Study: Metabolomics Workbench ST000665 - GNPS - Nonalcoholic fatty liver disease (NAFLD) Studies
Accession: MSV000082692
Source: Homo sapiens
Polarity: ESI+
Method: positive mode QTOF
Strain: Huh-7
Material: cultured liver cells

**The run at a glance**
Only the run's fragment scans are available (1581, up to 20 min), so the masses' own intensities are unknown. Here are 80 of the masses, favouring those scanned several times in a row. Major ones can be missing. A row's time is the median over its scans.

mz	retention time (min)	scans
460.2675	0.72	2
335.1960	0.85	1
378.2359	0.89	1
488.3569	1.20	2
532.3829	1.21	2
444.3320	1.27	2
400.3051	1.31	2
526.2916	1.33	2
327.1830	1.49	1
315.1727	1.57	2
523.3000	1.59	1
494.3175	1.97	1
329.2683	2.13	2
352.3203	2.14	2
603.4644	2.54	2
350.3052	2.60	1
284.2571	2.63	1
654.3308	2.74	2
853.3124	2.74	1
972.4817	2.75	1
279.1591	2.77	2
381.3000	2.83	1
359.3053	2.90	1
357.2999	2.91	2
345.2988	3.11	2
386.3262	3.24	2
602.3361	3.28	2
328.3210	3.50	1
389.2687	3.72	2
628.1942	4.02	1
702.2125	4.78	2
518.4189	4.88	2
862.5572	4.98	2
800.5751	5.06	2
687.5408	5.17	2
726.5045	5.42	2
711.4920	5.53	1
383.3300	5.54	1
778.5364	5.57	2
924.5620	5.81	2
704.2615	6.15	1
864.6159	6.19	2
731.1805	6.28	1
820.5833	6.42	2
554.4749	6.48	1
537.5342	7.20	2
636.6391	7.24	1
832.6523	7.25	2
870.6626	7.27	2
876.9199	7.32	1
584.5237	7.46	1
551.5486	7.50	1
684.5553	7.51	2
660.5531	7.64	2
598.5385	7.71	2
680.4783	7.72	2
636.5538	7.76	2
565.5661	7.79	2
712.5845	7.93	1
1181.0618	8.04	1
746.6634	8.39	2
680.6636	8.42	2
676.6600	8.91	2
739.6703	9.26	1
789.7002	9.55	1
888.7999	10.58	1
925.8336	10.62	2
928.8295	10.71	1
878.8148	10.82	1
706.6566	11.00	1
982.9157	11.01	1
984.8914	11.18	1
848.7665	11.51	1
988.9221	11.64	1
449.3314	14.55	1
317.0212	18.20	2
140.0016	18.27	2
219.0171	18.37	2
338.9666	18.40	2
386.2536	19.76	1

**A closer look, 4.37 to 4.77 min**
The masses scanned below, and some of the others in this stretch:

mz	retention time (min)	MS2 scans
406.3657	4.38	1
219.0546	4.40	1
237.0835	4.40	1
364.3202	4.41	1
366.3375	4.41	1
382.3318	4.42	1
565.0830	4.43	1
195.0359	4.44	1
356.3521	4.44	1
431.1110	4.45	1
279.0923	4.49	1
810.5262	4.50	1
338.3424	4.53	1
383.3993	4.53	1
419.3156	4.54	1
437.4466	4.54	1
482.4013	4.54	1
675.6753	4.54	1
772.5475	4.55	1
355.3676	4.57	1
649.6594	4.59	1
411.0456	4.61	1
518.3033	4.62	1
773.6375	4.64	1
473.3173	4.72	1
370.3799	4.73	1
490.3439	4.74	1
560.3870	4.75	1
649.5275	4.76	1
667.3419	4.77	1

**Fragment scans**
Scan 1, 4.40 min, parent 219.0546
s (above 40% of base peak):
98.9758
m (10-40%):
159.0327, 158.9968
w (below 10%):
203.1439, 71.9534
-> Likely metal adduct ion. Estimated probability 0.60.

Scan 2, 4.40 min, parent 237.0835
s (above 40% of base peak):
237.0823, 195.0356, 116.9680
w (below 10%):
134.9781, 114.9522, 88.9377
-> Likely inorganic or metal-containing ion. Estimated probability 0.93.

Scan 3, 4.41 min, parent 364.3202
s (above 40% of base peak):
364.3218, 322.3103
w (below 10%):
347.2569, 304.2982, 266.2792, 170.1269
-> The ion is C23H42NO2+. This ion alone may not settle the call. Estimated probability 0.93.
Peaks: 304.2982: C21H38N+; 322.3103: C21H40NO+; 364.3218: C23H42NO2+ precursor

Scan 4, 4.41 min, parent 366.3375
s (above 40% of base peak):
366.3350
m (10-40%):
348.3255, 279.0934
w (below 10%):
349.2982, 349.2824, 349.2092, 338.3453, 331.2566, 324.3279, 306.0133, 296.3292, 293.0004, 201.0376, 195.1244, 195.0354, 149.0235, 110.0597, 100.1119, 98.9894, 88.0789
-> Mass differences fit CO to 338.3453, C2H2O to 324.3279. Low-mass fragments fit 100.1119 C6H14N+.

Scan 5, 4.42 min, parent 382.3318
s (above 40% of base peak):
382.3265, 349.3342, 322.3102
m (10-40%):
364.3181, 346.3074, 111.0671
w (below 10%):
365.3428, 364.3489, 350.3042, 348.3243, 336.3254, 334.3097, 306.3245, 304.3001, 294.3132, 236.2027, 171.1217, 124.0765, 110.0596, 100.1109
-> Tentative formulas, best first: C23H44NO3+ 0.92. If right, neutral C23H43NO3, [M+H]+. Assuming C23H44NO3+: assigned ions: 350.3042 C22H40NO2+, 336.3254 C22H42NO+, 334.3097 C22H40NO+, 322.3102 C21H40NO+, 304.3001 C21H38N+, 124.0765 C7H10NO+, 110.0596 C6H8NO+.

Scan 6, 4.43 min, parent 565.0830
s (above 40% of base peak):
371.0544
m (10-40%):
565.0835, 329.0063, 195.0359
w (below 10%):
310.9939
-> Unknown.

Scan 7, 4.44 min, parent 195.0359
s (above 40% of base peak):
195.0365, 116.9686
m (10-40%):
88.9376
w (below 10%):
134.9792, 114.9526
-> Likely inorganic or metal-containing ion. Estimated probability 0.80.

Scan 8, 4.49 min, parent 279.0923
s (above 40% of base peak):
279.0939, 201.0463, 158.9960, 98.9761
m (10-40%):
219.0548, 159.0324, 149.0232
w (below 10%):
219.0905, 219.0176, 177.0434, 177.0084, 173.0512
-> The ion is C18H16OP+. Much of the strong signal is not assigned to this ion.

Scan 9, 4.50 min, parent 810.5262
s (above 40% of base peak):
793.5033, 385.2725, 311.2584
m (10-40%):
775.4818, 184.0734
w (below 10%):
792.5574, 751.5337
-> Likely formula C44H73O10P ([M+NH4]+, ion C44H77NO10P+). Estimated probability 0.98. Class: Glycerophospholipids.
Peaks: 184.0734: C5H15NO4P+; 311.2584: C19H35O3+; 793.5033: C44H74O10P+

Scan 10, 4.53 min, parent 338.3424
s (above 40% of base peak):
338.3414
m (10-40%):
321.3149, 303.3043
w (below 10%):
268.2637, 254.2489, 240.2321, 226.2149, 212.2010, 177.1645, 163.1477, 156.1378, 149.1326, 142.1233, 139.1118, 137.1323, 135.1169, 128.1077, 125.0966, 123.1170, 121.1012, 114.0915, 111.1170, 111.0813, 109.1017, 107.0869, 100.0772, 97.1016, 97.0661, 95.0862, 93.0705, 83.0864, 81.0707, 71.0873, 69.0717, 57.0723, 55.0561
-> [M+H]+ of FA 22:1 amide, C22H43NO; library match, given at the level the spectrum supports. Compound class: fatty acid amide.
Peaks: 81.0707: C6H9+; 83.0864: C6H11+; 93.0705: C7H9+; 95.0862: C7H11+; 97.1016: C7H13+; 109.1017: C8H13+; 111.0813: C7H11O+; 111.1170: C8H15+; 114.0915: C6H12NO+; 121.1012: C9H13+; 123.1170: C9H15+; 125.0966: C8H13O+; 128.1077: C7H14NO+; 135.1169: C10H15+; 137.1323: C10H17+; 139.1118: C9H15O+; 142.1233: C8H16NO+; 149.1326: C11H17+; 156.1378: C9H18NO+; 163.1477: C12H19+; 177.1645: C13H21+; 212.2010: C13H26NO+; 240.2321: C15H30NO+; 254.2489: C16H32NO+; 303.3043: C22H39+; 321.3149: C22H41O+; 338.3414: C22H44NO+ precursor

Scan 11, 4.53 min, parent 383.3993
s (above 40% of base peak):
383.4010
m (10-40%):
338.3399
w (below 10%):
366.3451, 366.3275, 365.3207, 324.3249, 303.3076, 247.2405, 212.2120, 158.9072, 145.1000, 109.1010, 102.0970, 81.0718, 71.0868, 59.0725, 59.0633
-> Tentative composition C24H51N2O+. This scan alone may not settle the call. Estimated probability 0.82.
Peaks: 109.1010: C8H13+; 324.3249: C21H42NO+; 338.3399: C22H44NO+; 383.4010: C24H51N2O+ precursor

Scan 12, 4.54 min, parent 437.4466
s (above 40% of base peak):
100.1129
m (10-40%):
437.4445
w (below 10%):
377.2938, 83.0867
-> Likely formula C28H56N2O ([M+H]+, ion C28H57N2O+). Estimated probability 0.95.
Peaks: 100.1129: C6H14N+; 437.4445: C28H57N2O+ precursor

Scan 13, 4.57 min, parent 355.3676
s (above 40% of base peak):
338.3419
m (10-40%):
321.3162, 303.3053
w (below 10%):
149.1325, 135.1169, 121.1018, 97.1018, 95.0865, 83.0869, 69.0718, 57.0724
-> Appears at about the same time as scan 10, and together they fit one molecule, C22H43NO, as [M+H]+ there and [M+NH4]+ here. So this ion is probably C22H47N2O+.
Peaks: 95.0865: C7H11+; 97.1018: C7H13+; 121.1018: C9H13+; 135.1169: C10H15+; 149.1325: C11H17+; 338.3419: C22H44NO+

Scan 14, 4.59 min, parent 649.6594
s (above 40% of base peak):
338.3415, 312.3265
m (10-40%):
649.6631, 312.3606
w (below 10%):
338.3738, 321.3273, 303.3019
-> Tentative composition C42H85N2O2+. Estimated probability 0.62.
Peaks: 303.3019: C17H39N2O2+; 312.3265: C20H42NO+; 321.3273: C21H41N2+; 338.3415: C22H44NO+; 649.6631: C42H85N2O2+ precursor

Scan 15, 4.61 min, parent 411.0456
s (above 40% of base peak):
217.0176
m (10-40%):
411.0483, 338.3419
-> Tentative formulas, best first: C16H15N2O9S+ 0.10.

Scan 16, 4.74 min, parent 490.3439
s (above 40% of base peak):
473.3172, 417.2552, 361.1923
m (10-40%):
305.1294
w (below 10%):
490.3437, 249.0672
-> Tentative composition C29H49NO3P+. Estimated probability 0.78. Class: Benzene and substituted derivatives.
Peaks: 249.0672: C13H14O3P+; 305.1294: C17H22O3P+; 361.1923: C21H30O3P+; 417.2552: C25H38O3P+; 473.3172: C29H46O3P+; 490.3437: C29H49NO3P+ precursor

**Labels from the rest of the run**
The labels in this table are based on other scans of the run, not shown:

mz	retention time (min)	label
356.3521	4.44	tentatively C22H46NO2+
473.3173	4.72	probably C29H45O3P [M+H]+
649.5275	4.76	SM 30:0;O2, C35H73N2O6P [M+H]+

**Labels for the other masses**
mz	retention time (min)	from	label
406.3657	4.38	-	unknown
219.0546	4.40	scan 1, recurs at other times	probably a metal adduct ion (perhaps background, or a peak's tail)
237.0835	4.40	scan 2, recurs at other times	probably an inorganic or metal-containing ion (perhaps background, or a peak's tail)
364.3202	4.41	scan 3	probably C23H42NO2+
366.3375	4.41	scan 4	unknown
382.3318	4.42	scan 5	unknown
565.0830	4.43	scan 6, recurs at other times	unknown (perhaps background, or a peak's tail)
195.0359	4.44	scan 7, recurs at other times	probably an inorganic or metal-containing ion (perhaps background, or a peak's tail)
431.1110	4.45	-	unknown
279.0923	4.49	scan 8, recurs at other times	probably C18H16OP+ (the spectrum may be mixed) (perhaps background, or a peak's tail)
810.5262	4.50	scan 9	probably C44H73O10P [M+NH4]+
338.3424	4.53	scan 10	putatively FA 22:1 amide, C22H43NO [M+H]+, usually a lab contaminant
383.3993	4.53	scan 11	tentatively C24H51N2O+
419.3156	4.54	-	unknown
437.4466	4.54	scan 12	probably C28H56N2O [M+H]+
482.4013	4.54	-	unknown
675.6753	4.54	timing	probably [2M+H]+ of the molecule that gives 338.3424 (putatively FA 22:1 amide), usually a lab contaminant
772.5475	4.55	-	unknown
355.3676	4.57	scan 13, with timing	probably [M+NH4]+ of the molecule that gives 338.3424 (putatively FA 22:1 amide), usually a lab contaminant
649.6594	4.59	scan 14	tentatively C42H85N2O2+
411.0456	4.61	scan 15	unknown
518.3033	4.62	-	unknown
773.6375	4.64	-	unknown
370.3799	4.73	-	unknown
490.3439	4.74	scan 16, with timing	probably [M+NH4]+ of the molecule that gives 473.3173 (C29H45O3P)
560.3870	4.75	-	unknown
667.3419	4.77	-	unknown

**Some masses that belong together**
- At 4.53 min, 3 masses probably come from one molecule, putatively FA 22:1 amide (C22H43NO), usually a lab contaminant: 338.3424 [M+H]+, 355.3676 [M+NH4]+ and 675.6753 [2M+H]+.
- At 4.72 min, 2 masses probably come from one molecule, C29H45O3P: 473.3173 [M+H]+ and 490.3439 [M+NH4]+.